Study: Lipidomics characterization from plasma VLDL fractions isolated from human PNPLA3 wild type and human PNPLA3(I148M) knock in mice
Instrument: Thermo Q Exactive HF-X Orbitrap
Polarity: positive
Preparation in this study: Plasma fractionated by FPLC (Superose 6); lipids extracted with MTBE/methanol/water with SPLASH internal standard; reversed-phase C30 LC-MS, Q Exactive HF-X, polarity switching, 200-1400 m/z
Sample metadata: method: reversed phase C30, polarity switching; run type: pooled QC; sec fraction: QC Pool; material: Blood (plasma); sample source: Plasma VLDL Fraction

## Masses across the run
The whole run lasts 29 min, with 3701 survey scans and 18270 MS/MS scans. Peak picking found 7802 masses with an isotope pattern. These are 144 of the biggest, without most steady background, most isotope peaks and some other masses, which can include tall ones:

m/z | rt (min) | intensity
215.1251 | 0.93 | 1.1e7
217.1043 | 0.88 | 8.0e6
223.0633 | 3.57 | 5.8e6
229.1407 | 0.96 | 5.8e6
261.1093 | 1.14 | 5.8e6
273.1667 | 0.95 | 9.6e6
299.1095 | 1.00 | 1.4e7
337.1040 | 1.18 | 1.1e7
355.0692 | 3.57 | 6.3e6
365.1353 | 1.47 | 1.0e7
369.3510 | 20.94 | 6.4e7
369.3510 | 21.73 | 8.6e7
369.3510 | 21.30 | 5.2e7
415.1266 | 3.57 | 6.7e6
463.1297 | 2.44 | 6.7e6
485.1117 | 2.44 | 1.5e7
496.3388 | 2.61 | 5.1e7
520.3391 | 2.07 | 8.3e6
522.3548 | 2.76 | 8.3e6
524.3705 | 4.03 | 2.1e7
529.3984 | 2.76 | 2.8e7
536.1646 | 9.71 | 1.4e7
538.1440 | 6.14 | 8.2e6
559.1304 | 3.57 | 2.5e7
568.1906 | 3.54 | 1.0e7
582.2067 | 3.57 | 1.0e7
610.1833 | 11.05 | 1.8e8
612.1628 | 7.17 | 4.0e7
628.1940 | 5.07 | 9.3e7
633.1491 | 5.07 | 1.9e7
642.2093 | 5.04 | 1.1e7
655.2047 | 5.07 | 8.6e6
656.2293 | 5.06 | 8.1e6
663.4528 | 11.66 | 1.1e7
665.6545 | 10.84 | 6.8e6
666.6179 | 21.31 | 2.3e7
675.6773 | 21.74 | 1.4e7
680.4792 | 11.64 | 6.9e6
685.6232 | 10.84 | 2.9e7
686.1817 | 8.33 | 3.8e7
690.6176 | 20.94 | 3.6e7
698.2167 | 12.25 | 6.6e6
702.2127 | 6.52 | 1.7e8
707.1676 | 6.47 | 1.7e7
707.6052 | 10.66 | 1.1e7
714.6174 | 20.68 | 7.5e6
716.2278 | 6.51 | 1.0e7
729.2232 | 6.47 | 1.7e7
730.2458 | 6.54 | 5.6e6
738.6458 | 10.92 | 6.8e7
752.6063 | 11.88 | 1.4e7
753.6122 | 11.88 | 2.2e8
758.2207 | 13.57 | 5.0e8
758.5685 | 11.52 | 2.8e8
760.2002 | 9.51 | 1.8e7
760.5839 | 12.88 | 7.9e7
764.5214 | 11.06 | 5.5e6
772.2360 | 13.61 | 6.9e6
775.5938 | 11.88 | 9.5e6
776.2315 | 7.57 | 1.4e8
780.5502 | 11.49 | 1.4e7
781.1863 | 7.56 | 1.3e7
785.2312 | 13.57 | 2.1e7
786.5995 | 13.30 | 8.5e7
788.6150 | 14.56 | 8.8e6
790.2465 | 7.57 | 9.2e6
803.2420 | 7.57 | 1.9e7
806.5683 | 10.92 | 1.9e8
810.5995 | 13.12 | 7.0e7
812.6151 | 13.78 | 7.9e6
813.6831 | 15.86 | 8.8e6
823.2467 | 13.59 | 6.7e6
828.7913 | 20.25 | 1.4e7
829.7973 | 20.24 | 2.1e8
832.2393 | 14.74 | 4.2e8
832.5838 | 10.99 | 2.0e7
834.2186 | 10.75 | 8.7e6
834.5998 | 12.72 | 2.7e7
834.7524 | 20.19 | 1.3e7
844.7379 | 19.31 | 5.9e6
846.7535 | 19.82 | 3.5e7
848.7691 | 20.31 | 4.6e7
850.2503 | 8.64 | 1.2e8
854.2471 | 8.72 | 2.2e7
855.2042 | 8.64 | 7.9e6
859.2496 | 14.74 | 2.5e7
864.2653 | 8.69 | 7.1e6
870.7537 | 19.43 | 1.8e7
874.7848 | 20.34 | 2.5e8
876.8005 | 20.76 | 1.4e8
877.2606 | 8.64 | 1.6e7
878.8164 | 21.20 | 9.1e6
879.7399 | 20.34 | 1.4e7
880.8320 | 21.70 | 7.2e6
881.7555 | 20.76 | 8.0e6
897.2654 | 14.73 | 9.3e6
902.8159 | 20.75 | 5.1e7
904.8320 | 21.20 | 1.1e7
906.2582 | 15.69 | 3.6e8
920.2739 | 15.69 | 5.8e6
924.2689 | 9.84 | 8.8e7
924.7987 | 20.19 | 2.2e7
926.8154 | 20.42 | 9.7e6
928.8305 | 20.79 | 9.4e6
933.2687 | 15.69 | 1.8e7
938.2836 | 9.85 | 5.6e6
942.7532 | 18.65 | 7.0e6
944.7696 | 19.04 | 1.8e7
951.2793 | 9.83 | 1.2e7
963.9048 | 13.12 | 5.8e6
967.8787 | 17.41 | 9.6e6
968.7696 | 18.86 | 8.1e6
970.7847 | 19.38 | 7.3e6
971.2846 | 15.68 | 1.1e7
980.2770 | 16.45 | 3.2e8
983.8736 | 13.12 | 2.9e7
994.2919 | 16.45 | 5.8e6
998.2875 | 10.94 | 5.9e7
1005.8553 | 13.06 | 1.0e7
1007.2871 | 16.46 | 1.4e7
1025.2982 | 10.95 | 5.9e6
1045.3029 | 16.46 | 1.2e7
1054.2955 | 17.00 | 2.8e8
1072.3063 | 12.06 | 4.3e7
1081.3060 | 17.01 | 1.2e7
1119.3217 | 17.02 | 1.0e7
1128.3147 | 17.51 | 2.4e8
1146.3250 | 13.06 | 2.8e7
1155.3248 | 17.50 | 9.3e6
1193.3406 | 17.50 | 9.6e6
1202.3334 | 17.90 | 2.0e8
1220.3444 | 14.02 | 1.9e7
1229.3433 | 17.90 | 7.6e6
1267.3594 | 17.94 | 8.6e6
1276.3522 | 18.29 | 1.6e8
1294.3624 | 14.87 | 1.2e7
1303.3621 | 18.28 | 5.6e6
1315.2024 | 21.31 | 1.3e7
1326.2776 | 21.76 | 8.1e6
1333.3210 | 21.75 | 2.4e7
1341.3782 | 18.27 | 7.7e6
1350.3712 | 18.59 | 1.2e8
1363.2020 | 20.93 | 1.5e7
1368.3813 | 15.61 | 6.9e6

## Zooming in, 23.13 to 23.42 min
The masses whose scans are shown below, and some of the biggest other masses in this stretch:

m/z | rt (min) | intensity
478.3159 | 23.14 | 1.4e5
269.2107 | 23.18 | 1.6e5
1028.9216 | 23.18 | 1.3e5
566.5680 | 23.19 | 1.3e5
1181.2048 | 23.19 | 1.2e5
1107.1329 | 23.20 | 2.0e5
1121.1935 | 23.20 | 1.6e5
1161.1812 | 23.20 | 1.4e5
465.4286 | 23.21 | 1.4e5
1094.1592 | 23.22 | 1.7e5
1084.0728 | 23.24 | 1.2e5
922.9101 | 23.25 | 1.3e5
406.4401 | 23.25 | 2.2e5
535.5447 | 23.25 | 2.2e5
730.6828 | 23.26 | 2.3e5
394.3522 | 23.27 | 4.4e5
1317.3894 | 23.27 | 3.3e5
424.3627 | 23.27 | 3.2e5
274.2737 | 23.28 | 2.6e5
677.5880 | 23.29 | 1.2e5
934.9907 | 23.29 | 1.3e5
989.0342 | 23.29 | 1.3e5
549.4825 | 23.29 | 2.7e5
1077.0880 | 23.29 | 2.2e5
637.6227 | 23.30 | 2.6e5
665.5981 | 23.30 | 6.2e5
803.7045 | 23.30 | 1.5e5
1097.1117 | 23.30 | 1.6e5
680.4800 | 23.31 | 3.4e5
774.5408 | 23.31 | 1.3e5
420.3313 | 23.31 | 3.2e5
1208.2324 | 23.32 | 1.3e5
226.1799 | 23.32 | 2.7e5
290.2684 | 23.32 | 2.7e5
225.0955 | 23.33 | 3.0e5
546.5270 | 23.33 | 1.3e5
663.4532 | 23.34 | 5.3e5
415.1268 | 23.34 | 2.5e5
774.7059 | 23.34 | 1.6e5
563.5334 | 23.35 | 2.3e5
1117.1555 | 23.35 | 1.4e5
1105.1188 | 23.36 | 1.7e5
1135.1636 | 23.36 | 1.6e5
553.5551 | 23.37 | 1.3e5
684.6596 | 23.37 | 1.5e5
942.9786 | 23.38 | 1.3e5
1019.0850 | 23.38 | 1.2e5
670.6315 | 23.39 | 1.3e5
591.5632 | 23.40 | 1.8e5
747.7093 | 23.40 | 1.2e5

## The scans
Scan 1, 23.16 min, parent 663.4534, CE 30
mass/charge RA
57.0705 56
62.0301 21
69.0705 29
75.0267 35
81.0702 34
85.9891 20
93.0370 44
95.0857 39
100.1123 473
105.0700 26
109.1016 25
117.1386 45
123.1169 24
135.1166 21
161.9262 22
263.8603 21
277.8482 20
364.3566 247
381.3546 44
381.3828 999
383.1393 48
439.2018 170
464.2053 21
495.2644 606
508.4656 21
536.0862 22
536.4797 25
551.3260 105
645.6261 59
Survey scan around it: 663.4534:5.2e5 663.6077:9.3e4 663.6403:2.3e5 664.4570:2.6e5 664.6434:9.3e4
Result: Ion C42H64O4P+, likely [M+H]+ of C42H63O4P; structure open.

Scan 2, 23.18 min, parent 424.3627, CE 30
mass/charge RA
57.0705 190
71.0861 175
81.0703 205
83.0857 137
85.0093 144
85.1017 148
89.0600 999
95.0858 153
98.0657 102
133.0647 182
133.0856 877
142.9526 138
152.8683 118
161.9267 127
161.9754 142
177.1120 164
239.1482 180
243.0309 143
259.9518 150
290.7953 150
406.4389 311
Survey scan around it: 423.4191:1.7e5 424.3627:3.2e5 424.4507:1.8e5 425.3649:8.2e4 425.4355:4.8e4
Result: [M+NH4]+ of C22H46O6; probably Laureth-5, CCCCCCCCCCCCOCCOCCOCCOCCOCCO or a near isomer. (p = 0.74).
Possible structures for C22H46O6 [M+NH4]+ (probability): 43% Laureth-5, CCCCCCCCCCCCOCCOCCOCCOCCOCCO; 5% CCCCCCCC(CCCC)OCCOCCOCCOCCOCCO; 3% CCCCCCCCCCC(C)OCCOCCOCCOCCOCCO; 3% CCCCCCC(C)CCCCOCCOCCOCCOCCOCCO; 46% not listed

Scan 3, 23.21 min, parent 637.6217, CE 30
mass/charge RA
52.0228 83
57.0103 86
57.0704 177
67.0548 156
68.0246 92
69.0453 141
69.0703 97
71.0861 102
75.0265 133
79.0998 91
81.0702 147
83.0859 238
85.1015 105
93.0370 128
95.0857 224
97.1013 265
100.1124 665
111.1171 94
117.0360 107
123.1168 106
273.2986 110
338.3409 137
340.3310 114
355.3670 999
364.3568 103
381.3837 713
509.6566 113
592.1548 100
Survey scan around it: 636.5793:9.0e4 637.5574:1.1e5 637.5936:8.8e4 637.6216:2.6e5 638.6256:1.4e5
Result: Ion C40H81N2O3+, likely [M+H]+ of C40H80N2O3; structure open. (p = 0.77) Likely class: Fatty Acyls. The spectrum may be mixed.

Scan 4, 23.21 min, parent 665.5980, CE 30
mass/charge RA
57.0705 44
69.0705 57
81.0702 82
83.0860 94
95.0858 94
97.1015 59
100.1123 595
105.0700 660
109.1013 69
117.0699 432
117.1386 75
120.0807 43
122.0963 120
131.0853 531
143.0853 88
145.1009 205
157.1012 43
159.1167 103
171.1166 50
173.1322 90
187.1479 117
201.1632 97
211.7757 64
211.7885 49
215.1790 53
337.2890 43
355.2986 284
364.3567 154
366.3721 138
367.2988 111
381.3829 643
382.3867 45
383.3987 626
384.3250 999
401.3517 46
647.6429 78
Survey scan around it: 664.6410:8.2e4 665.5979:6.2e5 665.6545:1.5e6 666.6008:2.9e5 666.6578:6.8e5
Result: Low-mass fragments fit 145.1009 C11H13+, 131.0853 C10H11+, 117.0699 C9H9+, 105.0700 C8H9+, 100.1123 C6H14N+. No formula scored well. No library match. The spectrum may be mixed.

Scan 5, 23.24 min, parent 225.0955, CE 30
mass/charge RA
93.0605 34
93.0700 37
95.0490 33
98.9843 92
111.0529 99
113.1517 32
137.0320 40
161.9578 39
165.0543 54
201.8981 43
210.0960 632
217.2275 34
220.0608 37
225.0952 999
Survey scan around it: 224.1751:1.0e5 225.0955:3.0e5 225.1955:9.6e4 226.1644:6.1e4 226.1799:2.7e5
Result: Low-mass fragments fit 95.0490 C6H7O+, 93.0700 C7H9+. No formula scored well. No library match.

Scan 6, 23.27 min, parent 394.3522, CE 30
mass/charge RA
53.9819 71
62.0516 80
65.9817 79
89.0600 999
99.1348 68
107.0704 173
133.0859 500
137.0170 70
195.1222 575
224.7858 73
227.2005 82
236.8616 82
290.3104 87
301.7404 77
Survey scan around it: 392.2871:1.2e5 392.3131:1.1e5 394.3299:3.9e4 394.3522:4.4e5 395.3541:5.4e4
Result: Ion C21H48NO5+, likely [M+NH4]+ of C21H44O5; structure open. (p = 0.94). Likely class: Organooxygen compounds.
Possible structures for C21H44O5 [M+NH4]+ (probability): 9% 2-[2-[2-(2-tridecoxyethoxy)ethoxy]ethoxy]ethanol, CCCCCCCCCCCCCOCCOCCOCCOCCO; 6% 2-[2-[2-(2-tridecan-7-yloxyethoxy)ethoxy]ethoxy]ethanol, CCCCCCC(CCCCCC)OCCOCCOCCOCCO; 4% CCCCCCCCCCCC(C)OCCOCCOCCOCCO (in silico); 81% not listed

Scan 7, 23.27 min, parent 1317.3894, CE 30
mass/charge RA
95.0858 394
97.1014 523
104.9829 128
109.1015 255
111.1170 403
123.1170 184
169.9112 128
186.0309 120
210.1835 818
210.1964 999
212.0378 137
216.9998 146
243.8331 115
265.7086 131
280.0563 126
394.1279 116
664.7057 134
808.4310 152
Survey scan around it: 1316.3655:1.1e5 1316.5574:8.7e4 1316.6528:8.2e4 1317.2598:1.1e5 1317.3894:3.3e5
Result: Low-mass fragments fit 123.1170 C9H15+, 111.1170 C8H15+, 109.1015 C8H13+, 97.1014 C7H13+, 95.0858 C7H11+. No formula scored well. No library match.

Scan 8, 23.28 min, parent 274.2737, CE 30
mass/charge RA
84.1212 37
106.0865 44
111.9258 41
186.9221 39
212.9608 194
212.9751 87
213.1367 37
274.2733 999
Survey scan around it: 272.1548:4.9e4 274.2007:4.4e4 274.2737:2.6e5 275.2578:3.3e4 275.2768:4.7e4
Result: Tentative composition C16H36NO2+.

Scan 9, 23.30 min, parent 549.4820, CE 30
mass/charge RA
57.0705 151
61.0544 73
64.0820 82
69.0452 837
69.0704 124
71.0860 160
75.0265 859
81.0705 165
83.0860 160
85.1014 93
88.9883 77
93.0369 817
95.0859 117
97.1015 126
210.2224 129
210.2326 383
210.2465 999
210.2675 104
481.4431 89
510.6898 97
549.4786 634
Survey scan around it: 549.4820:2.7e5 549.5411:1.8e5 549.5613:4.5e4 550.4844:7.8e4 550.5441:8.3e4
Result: Low-mass fragments fit 97.1015 C7H13+, 83.0860 C6H11+, 81.0705 C6H9+, 71.0860 C5H11+, 69.0452 C3H5N2+. No formula scored well. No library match.

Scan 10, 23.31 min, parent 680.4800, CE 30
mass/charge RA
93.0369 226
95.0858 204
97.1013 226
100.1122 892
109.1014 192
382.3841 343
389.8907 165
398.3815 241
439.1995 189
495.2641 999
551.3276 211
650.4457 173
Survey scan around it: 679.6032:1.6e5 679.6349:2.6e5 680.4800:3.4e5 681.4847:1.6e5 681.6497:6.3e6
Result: Tentative composition C42H67NO4P+. This ion alone may not settle the call.

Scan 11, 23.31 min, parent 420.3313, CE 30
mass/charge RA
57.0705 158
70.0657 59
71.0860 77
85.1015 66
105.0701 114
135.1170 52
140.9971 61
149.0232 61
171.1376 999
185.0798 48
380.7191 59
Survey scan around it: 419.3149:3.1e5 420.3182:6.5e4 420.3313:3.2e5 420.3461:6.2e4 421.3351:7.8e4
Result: [M+NH4]+ of C22H42O6; probably Triethylene glycol bis(2-ethylhexanoate), CCCCC(CC)C(=O)OCCOCCOCCOC(=O)C(CC)CCCC or a near isomer. (p = 0.70).
Possible structures for C22H42O6 [M+NH4]+ (probability): 37% Triethylene glycol bis(2-ethylhexanoate), CCCCC(CC)C(=O)OCCOCCOCCOC(=O)C(CC)CCCC; 63% not listed

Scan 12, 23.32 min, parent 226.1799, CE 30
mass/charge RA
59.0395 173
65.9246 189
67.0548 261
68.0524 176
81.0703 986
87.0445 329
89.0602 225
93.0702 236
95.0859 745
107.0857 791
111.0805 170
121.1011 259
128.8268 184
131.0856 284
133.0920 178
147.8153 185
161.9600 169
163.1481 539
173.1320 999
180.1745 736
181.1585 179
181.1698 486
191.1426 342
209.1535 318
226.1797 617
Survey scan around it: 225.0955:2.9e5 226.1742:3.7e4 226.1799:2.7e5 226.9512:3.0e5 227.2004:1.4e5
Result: The ion is C13H24NO2+. (p = 0.98)

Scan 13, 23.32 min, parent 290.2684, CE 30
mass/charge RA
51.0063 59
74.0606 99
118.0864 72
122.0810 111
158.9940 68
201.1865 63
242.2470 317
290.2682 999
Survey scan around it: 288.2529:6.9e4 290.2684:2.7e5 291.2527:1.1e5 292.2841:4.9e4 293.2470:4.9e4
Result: Ion C16H36NO3+, likely [M+H]+ of C16H35NO3; structure open.

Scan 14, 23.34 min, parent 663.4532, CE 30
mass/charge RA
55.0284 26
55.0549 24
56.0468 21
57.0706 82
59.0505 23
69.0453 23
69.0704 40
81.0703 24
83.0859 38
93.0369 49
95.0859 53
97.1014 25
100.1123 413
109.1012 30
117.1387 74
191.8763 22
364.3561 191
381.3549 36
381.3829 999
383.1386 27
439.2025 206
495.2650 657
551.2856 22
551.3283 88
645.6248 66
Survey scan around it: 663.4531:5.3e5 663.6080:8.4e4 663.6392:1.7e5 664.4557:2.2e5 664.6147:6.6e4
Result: Ion C42H64O4P+, likely [M+H]+ of C42H63O4P; structure open.

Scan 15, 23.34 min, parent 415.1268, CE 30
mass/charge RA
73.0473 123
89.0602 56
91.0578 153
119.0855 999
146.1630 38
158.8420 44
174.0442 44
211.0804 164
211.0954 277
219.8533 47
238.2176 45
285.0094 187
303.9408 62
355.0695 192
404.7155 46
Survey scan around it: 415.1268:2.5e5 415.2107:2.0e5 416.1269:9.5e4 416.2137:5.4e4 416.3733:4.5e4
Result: Reads as siloxane background ion. (p = 0.95)

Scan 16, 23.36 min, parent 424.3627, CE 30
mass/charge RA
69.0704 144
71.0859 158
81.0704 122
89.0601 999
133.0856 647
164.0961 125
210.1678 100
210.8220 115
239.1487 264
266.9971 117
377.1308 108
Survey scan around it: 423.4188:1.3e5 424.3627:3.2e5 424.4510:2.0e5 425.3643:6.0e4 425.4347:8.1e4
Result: [M+NH4]+ of C22H46O6; probably Laureth-5, CCCCCCCCCCCCOCCOCCOCCOCCOCCO or a near isomer. (p = 0.77). Likely class: Organooxygen compounds.
Possible structures for C22H46O6 [M+NH4]+ (probability): 21% Laureth-5, CCCCCCCCCCCCOCCOCCOCCOCCOCCO; 17% CCCCCCCCCCC(C)OCCOCCOCCOCCOCCO; 62% not listed

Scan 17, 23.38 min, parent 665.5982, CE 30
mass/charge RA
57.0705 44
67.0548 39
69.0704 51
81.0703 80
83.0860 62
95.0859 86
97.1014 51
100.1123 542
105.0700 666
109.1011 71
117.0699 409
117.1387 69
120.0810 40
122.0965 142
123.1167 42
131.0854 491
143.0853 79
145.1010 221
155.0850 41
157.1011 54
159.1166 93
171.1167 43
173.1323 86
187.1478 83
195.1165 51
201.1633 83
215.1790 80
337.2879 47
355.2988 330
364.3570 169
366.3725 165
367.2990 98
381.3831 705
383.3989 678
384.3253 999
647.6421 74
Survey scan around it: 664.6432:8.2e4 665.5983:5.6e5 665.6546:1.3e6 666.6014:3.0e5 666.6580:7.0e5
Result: Low-mass fragments fit 145.1010 C11H13+, 131.0854 C10H11+, 117.0699 C9H9+, 105.0700 C8H9+, 100.1123 C6H14N+. No formula scored well. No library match. The spectrum may be mixed.

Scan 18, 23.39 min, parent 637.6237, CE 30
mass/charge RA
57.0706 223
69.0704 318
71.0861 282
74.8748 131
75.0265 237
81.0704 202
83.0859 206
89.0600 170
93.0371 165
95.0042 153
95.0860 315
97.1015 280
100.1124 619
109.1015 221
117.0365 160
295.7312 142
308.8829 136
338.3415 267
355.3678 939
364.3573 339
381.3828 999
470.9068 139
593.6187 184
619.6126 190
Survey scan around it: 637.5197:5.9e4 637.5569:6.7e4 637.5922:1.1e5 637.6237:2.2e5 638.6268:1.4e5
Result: Ion C40H81N2O3+, likely [M+H]+ of C40H80N2O3; structure open. (p = 0.76) Likely class: Fatty Acyls. The spectrum may be mixed.

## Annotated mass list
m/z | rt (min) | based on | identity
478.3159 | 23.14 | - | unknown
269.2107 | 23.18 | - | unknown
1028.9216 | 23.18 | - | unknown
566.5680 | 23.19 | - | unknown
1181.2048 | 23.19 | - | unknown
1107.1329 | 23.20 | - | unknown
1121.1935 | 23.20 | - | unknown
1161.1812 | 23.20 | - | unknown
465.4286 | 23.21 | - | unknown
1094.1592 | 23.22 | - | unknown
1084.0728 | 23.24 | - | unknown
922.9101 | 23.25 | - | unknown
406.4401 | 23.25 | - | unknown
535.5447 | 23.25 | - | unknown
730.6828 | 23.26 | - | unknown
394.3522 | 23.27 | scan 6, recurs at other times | probably C21H44O5 [M+NH4]+ (perhaps background, or a peak's tail)
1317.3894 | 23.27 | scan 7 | unknown
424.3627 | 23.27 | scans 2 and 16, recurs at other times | likely Laureth-5 or an isomer, C22H46O6 [M+NH4]+, usually a lab contaminant (perhaps background, or a peak's tail)
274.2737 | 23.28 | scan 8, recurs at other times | tentatively C16H36NO2+ (perhaps background, or a peak's tail)
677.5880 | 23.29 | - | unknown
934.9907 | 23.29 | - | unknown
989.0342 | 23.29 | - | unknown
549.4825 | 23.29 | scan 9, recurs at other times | unknown (perhaps background, or a peak's tail)
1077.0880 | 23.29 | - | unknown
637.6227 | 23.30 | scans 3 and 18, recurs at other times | probably C40H80N2O3 [M+H]+ (the spectrum may be mixed) (perhaps background, or a peak's tail)
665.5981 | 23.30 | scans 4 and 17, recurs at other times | unknown (perhaps background, or a peak's tail)
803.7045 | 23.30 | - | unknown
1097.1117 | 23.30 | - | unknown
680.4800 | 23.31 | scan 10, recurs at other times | tentatively C42H67NO4P+ (perhaps background, or a peak's tail)
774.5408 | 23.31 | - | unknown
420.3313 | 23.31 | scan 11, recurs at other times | likely Triethylene glycol bis(2-ethylhexanoate) or an isomer, C22H42O6 [M+NH4]+, usually a lab contaminant (perhaps background, or a peak's tail)
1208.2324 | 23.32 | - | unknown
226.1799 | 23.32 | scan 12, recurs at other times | C13H24NO2+ (perhaps background, or a peak's tail)
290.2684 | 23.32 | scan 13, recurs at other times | probably C16H35NO3 [M+H]+ (perhaps background, or a peak's tail)
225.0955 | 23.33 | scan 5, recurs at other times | unknown (perhaps background, or a peak's tail)
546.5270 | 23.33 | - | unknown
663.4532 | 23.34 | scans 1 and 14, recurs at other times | probably C42H63O4P [M+H]+ (perhaps background, or a peak's tail)
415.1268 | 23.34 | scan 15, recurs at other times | probably a siloxane background ion (perhaps background, or a peak's tail)
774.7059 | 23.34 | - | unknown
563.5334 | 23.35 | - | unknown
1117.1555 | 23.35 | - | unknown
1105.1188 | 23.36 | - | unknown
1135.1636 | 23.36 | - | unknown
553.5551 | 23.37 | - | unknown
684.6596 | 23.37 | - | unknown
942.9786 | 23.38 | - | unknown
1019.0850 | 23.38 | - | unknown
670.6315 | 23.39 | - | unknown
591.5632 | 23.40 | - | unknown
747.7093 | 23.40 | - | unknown